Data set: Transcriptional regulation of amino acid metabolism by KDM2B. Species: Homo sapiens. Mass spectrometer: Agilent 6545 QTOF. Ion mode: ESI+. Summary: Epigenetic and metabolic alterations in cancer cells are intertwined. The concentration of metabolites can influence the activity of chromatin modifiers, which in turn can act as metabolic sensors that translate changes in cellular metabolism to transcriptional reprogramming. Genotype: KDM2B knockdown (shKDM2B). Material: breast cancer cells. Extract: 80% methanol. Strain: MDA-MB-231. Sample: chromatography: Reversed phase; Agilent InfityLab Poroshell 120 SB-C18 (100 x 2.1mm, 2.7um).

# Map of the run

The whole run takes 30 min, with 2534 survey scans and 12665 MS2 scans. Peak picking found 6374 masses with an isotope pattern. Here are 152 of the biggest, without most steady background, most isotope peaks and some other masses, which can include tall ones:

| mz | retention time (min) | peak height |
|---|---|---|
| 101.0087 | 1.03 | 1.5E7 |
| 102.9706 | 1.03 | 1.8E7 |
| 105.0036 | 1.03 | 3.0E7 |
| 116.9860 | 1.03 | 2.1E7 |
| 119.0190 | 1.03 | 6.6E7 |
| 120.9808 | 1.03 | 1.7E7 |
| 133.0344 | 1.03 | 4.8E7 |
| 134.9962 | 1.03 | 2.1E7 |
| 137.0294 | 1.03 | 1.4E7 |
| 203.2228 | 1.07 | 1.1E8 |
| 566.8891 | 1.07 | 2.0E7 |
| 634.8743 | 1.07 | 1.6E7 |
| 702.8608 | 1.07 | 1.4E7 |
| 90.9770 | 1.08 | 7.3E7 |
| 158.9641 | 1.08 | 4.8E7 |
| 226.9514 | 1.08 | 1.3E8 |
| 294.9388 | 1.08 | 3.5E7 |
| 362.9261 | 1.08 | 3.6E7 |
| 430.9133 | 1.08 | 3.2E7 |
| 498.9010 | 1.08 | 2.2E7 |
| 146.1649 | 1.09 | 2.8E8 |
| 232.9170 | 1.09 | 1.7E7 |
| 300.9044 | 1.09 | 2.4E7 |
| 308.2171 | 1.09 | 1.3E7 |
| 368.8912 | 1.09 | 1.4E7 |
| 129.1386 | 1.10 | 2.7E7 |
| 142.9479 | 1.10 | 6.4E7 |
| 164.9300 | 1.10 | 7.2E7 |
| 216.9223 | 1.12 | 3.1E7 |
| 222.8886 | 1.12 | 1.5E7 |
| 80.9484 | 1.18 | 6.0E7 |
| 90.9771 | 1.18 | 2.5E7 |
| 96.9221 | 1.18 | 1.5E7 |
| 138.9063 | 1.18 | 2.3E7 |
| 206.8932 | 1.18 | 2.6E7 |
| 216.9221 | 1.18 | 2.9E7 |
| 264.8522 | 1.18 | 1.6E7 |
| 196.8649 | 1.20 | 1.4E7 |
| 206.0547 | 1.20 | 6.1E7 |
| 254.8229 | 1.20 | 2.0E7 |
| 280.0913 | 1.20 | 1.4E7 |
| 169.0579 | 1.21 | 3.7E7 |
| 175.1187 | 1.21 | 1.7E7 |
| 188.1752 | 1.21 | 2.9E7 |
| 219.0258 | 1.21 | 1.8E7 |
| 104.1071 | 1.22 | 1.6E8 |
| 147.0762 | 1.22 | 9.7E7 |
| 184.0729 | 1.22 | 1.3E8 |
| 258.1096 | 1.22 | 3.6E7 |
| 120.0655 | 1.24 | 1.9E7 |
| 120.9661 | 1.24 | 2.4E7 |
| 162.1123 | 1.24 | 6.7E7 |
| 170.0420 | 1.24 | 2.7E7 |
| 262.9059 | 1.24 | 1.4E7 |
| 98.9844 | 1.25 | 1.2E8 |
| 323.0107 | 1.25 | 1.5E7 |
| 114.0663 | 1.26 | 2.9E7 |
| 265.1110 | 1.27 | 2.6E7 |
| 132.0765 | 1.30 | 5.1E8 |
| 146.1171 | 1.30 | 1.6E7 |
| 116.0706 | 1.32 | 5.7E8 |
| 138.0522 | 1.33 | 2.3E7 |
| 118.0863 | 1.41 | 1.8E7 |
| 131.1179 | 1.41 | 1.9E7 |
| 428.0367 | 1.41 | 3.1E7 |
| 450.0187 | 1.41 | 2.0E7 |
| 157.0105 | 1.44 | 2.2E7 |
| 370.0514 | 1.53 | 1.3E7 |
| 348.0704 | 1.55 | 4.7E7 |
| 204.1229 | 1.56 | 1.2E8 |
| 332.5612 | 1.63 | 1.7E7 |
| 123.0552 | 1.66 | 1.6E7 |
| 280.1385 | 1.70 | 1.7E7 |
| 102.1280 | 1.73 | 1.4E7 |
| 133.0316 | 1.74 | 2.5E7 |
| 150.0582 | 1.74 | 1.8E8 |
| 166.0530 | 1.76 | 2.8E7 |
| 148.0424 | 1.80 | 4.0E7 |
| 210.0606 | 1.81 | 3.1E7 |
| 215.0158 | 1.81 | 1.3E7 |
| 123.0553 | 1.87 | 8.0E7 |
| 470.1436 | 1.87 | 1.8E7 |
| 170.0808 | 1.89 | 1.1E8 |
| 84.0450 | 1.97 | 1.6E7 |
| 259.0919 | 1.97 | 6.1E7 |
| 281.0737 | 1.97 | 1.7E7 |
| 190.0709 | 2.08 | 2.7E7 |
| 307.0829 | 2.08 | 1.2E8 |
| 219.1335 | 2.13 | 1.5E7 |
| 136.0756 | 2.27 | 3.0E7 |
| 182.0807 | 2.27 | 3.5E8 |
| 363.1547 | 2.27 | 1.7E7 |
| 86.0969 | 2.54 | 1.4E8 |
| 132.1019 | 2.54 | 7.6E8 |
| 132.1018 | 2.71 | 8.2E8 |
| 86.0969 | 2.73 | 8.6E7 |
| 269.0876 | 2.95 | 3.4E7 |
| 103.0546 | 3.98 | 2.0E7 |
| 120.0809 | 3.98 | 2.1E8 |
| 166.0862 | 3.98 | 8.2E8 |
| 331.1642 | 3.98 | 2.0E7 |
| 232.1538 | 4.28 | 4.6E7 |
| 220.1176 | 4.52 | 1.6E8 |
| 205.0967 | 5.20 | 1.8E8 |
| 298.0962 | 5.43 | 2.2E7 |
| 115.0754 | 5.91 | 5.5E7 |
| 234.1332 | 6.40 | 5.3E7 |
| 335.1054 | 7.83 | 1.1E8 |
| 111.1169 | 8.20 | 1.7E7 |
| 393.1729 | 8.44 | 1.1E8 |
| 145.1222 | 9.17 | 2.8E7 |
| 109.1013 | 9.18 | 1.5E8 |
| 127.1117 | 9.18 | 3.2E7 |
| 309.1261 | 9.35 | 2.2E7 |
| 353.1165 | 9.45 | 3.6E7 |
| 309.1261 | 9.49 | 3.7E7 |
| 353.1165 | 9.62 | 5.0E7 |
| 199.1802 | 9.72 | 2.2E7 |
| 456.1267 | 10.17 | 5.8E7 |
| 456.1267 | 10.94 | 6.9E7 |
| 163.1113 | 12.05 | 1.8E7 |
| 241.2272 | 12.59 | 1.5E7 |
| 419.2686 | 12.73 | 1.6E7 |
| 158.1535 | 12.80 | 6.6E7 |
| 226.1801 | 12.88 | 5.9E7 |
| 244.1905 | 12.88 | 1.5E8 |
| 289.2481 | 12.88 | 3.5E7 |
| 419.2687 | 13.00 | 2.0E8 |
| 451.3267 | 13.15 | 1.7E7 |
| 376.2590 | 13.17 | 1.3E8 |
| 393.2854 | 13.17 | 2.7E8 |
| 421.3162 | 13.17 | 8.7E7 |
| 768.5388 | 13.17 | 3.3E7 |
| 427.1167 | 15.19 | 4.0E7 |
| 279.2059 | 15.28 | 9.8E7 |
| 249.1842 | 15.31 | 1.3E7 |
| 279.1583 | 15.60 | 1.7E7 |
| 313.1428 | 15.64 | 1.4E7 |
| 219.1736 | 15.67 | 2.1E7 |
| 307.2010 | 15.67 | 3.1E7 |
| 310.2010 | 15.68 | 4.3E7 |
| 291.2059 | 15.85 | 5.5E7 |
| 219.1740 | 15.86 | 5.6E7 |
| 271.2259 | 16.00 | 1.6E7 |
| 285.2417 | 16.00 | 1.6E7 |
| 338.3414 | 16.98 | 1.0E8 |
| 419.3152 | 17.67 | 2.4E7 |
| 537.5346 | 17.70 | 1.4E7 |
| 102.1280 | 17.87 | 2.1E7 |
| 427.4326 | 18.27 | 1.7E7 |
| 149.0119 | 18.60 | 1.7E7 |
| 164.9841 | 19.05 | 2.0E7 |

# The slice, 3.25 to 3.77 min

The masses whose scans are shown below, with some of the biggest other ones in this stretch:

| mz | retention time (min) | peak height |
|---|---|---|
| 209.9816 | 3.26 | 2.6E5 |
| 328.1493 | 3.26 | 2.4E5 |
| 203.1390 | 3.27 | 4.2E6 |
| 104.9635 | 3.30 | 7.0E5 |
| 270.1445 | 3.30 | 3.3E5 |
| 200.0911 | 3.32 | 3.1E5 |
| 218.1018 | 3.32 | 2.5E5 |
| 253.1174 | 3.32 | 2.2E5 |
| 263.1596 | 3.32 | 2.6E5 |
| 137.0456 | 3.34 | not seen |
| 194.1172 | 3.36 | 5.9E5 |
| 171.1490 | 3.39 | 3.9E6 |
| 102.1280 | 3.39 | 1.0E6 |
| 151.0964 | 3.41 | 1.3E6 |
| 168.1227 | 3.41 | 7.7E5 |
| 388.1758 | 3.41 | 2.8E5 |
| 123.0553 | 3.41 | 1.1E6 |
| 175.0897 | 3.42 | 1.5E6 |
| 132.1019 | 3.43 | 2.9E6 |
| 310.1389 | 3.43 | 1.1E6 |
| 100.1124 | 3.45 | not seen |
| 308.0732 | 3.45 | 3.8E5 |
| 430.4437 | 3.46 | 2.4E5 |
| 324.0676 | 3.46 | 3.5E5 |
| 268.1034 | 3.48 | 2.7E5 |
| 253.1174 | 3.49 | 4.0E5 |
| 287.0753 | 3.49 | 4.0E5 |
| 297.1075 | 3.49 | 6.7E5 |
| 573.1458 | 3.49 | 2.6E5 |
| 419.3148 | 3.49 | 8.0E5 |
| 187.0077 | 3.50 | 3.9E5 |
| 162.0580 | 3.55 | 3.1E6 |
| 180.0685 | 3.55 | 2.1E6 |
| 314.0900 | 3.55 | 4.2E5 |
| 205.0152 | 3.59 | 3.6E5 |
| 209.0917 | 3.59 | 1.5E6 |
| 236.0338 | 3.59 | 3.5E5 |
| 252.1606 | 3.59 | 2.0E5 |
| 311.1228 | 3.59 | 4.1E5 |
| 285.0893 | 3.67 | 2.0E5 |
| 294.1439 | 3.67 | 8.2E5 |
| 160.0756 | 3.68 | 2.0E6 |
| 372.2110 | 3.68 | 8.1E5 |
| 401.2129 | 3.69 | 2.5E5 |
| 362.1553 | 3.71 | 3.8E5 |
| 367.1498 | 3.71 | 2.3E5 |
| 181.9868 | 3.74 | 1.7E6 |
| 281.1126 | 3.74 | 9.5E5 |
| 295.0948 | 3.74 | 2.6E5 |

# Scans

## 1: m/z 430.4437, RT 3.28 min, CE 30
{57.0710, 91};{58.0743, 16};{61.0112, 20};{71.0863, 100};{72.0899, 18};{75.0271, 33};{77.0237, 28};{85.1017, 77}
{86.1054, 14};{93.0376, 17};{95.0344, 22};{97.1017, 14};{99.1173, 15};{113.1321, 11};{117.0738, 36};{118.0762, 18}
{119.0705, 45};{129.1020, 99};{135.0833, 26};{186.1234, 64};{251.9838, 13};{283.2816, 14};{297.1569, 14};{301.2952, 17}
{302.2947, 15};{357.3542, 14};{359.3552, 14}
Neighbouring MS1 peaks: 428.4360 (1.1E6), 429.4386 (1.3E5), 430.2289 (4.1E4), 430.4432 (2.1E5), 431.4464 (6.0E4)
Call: Fragments with one fitting formula: 119.0705 C5H11O3+, 99.1173 C7H15+, 97.1017 C7H13+, 85.1017 C6H13+, 77.0237 C2H5O3+, 71.0863 C5H11+.

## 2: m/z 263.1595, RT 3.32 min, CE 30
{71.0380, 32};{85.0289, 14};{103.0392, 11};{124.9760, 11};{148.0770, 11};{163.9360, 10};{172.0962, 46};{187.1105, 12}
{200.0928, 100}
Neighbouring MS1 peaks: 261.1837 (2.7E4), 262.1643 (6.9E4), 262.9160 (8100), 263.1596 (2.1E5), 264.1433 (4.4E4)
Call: Ion formula probably C11H23N2O5+. A better scan would help confirm this. Estimated probability 0.86.
Annotated peaks: 85.0289: C4H5O2+ | 103.0392: C4H7O3+ | 148.0770: C9H10NO+ | 200.0928: C9H14NO4+

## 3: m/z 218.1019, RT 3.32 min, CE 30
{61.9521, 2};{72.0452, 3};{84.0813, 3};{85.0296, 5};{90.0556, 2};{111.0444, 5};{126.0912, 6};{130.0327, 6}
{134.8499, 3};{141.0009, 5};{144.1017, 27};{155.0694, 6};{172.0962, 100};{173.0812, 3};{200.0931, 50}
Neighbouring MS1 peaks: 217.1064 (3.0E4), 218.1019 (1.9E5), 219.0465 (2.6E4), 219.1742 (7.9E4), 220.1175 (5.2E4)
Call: Ion C9H16NO5+, likely [M+H]+ of C9H15NO5; structure open.

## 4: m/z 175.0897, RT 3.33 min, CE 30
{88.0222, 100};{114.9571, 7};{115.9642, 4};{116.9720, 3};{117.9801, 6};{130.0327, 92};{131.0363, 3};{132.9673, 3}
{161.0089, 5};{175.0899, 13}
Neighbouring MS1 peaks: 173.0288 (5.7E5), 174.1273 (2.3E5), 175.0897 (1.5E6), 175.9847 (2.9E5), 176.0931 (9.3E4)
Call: Ion C7H15N2OS+, likely [M+H]+ of C7H14N2OS; structure open. Estimated probability 0.89.
Possible structures for C7H14N2OS [M+H]+ (probability): N,N-dimethylmorpholine-4-carbothioamide, CN(C)C(=S)N1CCOCC1 (0.37) | none of these (0.63)
Annotated peaks: 88.0222: C3H6NS+ (C4H9NO lost) | 130.0327: C5H8NOS+ (C2H7N lost) | 175.0899: C7H15N2OS+ (precursor)

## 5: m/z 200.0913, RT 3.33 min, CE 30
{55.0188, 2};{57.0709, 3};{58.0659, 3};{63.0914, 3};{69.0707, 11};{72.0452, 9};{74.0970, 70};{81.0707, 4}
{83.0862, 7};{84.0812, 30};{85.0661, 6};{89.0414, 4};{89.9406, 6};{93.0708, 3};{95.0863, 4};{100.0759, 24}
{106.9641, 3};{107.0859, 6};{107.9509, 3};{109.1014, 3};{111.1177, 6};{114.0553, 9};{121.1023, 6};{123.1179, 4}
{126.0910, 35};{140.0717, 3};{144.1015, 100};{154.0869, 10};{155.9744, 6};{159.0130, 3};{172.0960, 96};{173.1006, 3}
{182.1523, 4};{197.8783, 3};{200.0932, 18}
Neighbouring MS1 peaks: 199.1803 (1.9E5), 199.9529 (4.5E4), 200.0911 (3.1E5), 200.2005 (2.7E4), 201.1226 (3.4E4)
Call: Elutes with scan 3, and the two masses fit one molecule, C9H15NO5, as [M+H]+ there and [M+H-H2O]+ here. That would make the ion C9H14NO4+.
Annotated peaks: 69.0707: C5H9+ | 72.0452: C3H6NO+ | 81.0707: C6H9+ | 83.0862: C6H11+ | 84.0812: C5H10N+ | 85.0661: C5H9O+ | 95.0863: C7H11+ | 100.0759: C5H10NO+ | 107.0859: C8H11+ (CH3NO4 lost) | 114.0553: C5H8NO2+ (C4H6O2 lost) | 126.0910: C7H12NO+ (C2H2O3 lost) | 144.1015: C7H14NO2+ (C2O2 lost) | 154.0869: C8H12NO2+ (CH2O2 lost) | 200.0932: C9H14NO4+ (precursor)

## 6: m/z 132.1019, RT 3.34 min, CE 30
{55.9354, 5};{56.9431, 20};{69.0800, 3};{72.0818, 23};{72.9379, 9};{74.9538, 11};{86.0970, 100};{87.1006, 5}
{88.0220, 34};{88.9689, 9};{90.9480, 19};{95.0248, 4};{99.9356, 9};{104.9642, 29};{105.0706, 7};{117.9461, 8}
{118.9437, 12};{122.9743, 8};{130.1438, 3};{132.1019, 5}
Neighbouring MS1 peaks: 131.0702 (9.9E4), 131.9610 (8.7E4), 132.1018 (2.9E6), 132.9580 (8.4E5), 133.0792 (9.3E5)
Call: Composition C6H14NO2+; not identified further. Possibly formed in the source. Some main peaks are unassigned, so the spectrum may be mixed.

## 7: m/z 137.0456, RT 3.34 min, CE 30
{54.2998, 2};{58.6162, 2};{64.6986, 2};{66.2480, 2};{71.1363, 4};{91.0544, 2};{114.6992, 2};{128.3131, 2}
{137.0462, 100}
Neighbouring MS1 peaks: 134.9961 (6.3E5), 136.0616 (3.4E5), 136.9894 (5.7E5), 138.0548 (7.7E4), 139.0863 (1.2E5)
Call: Composition C5H5N4O+; not identified further. A better scan would help confirm this.

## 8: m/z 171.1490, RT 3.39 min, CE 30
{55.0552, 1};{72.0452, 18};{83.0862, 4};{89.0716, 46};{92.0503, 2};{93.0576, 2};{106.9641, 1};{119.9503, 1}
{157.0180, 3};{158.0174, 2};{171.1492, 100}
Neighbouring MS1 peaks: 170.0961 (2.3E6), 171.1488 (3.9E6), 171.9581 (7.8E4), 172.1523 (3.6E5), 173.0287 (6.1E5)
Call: Tentatively 3-Cyclohexyl-1,1-dimethylurea, CN(C)C(=O)NC1CCCCC1 (C9H18N2O, [M+H]+). Estimated probability 0.65.
Possible structures for C9H18N2O [M+H]+ (probability): 3-Cyclohexyl-1,1-dimethylurea, CN(C)C(=O)NC1CCCCC1 (0.65) | none of these (0.35)
Annotated peaks: 72.0452: C3H6NO+ (C6H13N lost) | 83.0862: C6H11+ (C3H8N2O lost) | 89.0716: C3H9N2O+ (C6H10 lost) | 171.1492: C9H19N2O+ (precursor)

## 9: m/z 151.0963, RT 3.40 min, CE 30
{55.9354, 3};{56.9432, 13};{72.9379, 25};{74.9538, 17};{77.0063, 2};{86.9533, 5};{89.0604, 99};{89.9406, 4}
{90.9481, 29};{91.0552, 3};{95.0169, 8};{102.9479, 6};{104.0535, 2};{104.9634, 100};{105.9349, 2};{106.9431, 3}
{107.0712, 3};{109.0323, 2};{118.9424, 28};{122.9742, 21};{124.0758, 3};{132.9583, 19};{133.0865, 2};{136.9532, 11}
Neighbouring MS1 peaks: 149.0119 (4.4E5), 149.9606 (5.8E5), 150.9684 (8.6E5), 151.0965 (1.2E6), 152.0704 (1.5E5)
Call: Composition C6H15O4+; not identified further. Some main peaks are unassigned, so the spectrum may be mixed.

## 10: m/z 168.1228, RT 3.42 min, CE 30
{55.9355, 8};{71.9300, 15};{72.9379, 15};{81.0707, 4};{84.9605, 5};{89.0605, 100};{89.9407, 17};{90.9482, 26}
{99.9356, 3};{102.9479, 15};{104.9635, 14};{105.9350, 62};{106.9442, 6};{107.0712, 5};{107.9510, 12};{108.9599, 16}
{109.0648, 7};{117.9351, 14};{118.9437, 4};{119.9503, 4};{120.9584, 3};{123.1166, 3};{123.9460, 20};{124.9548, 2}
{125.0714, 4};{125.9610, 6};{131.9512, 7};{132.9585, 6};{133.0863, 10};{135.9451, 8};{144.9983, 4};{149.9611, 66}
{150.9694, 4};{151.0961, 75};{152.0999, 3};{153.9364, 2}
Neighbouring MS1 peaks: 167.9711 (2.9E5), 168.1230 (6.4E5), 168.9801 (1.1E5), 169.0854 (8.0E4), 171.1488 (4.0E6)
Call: Tentatively Triethylene glycol, OCCOCCOCCO (C6H14O4, [M+NH4]+). Some main peaks are unassigned, so the spectrum may be mixed.

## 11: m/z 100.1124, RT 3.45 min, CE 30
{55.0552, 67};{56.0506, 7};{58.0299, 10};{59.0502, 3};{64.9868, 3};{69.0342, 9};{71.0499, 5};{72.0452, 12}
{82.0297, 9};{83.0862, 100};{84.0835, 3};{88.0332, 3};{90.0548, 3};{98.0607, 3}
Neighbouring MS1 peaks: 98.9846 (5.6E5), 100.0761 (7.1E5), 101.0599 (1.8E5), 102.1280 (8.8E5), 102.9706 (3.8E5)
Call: Mass differences fit NH3 to 83.0862, C2H7N to 55.0552. Fragments with one fitting formula: 83.0862 C6H11+.

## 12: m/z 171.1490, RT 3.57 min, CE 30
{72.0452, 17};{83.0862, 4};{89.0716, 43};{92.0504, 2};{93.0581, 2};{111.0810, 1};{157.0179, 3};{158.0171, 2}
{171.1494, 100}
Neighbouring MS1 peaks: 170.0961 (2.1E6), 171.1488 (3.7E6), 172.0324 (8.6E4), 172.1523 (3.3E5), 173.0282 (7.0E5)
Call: Tentatively 3-Cyclohexyl-1,1-dimethylurea, CN(C)C(=O)NC1CCCCC1 (C9H18N2O, [M+H]+). Estimated probability 0.65.
Possible structures for C9H18N2O [M+H]+ (probability): 3-Cyclohexyl-1,1-dimethylurea, CN(C)C(=O)NC1CCCCC1 (0.65) | none of these (0.35)
Annotated peaks: 72.0452: C3H6NO+ (C6H13N lost) | 83.0862: C6H11+ (C3H8N2O lost) | 89.0716: C3H9N2O+ (C6H10 lost) | 92.0504: C6H6N+ | 171.1494: C9H19N2O+ (precursor)

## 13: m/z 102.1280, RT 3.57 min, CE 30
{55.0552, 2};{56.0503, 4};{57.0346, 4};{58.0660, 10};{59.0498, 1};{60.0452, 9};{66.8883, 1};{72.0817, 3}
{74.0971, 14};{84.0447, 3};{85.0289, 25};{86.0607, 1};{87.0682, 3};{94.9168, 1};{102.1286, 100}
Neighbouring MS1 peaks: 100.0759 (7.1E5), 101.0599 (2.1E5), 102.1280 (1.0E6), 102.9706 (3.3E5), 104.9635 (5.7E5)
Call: Ion C6H16N+, likely [M+H]+ of C6H15N; structure open.

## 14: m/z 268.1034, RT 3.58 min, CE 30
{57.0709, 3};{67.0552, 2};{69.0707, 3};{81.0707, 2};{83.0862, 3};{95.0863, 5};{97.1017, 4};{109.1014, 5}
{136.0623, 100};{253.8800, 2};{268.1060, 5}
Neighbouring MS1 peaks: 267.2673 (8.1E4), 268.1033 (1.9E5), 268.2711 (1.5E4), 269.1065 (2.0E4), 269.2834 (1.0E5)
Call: Likely Adenosine, Nc1ncnc2c1ncn2C1OC(CO)C(O)C1O or a close isomer (C10H13N5O4, [M+H]+). Estimated probability 0.80. Class: Purine nucleosides.
Possible structures for C10H13N5O4 [M+H]+ (probability): Adenosine, Nc1ncnc2c1ncn2C1OC(CO)C(O)C1O (0.40) | none of these (0.60)
Annotated peaks: 95.0863: C7H11+ | 136.0623: C5H6N5+ | 268.1060: C10H14N5O4+ (precursor)

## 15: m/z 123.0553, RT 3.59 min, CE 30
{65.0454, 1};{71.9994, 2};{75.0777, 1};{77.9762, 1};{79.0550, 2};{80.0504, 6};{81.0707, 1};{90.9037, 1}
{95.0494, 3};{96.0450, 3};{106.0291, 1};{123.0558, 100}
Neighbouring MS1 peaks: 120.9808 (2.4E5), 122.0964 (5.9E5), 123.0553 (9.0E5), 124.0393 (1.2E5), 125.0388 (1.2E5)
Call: Likely Nicotinamide, NC(=O)c1cccnc1 or a close isomer (C6H6N2O, [M+H]+). Estimated probability 0.71.
Possible structures for C6H6N2O [M+H]+ (probability): Nicotinamide, NC(=O)c1cccnc1 (0.43) | Isonicotinamide, NC(=O)c1ccncc1 (0.05) | none of these (0.52)
Annotated peaks: 80.0504: C5H6N+ (HNCO lost) | 96.0450: C5H6NO+ (HCN lost) | 106.0291: C6H4NO+ (NH3 lost) | 123.0558: C6H7N2O+ (precursor)

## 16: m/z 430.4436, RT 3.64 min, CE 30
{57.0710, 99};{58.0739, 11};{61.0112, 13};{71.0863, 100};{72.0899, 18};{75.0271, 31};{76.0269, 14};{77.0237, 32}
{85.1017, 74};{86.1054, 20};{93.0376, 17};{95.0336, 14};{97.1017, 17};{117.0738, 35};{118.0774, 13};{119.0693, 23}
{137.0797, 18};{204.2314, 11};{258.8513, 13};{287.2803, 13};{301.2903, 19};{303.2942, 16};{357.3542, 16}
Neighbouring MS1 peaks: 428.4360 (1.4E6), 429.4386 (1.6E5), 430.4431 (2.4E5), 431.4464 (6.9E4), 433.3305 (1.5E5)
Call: Fragments with one fitting formula: 97.1017 C7H13+, 85.1017 C6H13+, 77.0237 C2H5O3+, 71.0863 C5H11+.

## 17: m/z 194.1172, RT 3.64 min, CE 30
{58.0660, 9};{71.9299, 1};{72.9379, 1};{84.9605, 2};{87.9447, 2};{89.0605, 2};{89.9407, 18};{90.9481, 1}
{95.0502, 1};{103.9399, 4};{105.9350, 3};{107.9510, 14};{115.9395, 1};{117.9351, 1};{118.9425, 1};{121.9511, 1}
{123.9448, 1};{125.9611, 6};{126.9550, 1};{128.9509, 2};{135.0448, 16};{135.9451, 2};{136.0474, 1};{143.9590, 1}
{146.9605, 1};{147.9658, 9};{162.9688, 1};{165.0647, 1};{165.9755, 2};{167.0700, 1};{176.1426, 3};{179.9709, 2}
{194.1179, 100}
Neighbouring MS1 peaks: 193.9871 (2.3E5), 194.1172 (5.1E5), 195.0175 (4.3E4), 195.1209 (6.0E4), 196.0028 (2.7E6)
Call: Ion formula probably C11H16NO2+.

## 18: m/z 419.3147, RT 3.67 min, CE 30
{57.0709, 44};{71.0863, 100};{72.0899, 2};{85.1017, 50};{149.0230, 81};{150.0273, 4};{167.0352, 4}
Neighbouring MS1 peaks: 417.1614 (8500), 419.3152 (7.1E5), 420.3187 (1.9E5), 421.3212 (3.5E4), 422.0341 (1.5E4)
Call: Ion C26H43O4+, likely [M+H]+ of C26H42O4; structure open. The call may need more than this one scan. Estimated probability 0.71.
Annotated peaks: 57.0709: C4H9+ | 71.0863: C5H11+ | 85.1017: C6H13+ | 149.0230: C8H5O3+

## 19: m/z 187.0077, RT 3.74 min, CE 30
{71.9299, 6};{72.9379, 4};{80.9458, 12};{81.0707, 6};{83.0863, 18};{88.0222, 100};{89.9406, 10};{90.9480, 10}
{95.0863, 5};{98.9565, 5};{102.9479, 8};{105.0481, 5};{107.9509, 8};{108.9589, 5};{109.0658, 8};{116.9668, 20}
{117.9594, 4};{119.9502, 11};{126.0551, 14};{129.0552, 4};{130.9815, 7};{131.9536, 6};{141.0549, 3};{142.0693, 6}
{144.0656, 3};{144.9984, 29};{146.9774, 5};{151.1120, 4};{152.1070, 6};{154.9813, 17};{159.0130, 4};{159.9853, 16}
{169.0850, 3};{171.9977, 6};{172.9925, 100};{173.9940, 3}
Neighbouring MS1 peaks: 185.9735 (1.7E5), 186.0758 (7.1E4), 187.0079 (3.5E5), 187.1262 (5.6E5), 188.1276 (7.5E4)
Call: Unassigned. The spectrum may be mixed.

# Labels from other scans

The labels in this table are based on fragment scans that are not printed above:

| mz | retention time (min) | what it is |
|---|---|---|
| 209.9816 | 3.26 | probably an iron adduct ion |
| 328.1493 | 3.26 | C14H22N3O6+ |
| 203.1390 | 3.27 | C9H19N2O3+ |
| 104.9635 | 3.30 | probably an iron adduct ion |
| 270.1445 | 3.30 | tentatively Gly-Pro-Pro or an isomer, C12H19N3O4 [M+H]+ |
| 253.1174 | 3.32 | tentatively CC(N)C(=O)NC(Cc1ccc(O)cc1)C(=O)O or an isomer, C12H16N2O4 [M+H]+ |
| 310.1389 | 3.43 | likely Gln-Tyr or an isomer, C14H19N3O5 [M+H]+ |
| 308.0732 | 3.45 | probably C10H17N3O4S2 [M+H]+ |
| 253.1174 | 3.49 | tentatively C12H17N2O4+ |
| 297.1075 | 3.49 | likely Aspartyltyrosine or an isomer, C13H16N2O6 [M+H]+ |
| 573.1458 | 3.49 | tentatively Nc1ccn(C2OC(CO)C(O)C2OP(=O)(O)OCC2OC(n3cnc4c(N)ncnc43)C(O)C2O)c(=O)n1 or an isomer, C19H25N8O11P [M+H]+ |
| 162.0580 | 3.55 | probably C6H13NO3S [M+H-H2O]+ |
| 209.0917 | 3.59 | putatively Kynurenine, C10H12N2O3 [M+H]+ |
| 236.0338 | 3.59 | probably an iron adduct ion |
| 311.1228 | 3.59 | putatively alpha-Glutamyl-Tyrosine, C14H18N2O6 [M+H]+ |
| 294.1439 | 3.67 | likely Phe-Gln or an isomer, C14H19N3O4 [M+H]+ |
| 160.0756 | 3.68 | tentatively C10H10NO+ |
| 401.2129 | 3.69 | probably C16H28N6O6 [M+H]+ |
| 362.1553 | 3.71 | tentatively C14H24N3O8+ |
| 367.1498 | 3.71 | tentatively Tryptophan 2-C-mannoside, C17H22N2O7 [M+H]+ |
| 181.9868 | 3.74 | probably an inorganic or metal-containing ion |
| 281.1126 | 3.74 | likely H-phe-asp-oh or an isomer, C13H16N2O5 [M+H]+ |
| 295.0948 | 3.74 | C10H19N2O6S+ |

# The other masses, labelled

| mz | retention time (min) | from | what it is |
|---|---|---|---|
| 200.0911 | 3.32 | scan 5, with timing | probably [M+H-H2O]+ of the molecule that gives 218.1018 (C9H15NO5) |
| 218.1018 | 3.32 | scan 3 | probably C9H15NO5 [M+H]+ |
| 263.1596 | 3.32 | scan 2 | tentatively C11H23N2O5+ |
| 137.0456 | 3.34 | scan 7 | probably C5H5N4O+ (not in the survey scan, so doubtful) |
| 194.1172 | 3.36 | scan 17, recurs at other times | tentatively C11H16NO2+ (perhaps background, or a peak's tail) |
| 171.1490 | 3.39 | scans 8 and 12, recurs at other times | tentatively 3-Cyclohexyl-1,1-dimethylurea, C9H18N2O [M+H]+ (perhaps background, or a peak's tail) |
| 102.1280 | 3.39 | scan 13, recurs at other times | probably C6H15N [M+H]+ (perhaps background, or a peak's tail) |
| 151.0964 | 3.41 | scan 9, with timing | probably [M+H]+ of the molecule that gives 168.1227 (tentatively Triethylene glycol), usually a lab contaminant |
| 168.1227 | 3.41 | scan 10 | tentatively Triethylene glycol, C6H14O4 [M+NH4]+ (the spectrum may be mixed), usually a lab contaminant |
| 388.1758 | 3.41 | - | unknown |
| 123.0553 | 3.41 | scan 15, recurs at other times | likely Nicotinamide or an isomer, C6H6N2O [M+H]+ (perhaps background, or a peak's tail) |
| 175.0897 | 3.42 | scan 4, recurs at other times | probably C7H14N2OS [M+H]+ (perhaps background, or a peak's tail) |
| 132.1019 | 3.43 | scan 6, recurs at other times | probably C6H14NO2+ (the spectrum may be mixed) (perhaps background, or a peak's tail) |
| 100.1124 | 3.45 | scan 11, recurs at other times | unknown (perhaps background, or a peak's tail) |
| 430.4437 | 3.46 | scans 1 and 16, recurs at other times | unknown (perhaps background, or a peak's tail) |
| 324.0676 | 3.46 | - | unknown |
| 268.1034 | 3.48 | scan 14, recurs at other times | likely Adenosine or an isomer, C10H13N5O4 [M+H]+ (perhaps background, or a peak's tail) |
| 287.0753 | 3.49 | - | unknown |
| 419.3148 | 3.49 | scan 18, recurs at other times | probably C26H42O4 [M+H]+ (perhaps background, or a peak's tail) |
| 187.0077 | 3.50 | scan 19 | unknown |
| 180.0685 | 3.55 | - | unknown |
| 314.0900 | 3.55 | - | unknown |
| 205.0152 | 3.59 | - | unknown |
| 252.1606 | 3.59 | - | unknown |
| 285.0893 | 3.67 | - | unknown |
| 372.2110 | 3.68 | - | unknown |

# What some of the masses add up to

- At 3.32 min, 2 masses probably come from one molecule, C9H15NO5: 218.1018 [M+H]+ and 200.0911 [M+H-H2O]+.
- At 3.41 min, 2 masses probably come from one molecule, tentatively Triethylene glycol (C6H14O4), usually a lab contaminant: 168.1227 [M+NH4]+ and 151.0964 [M+H]+.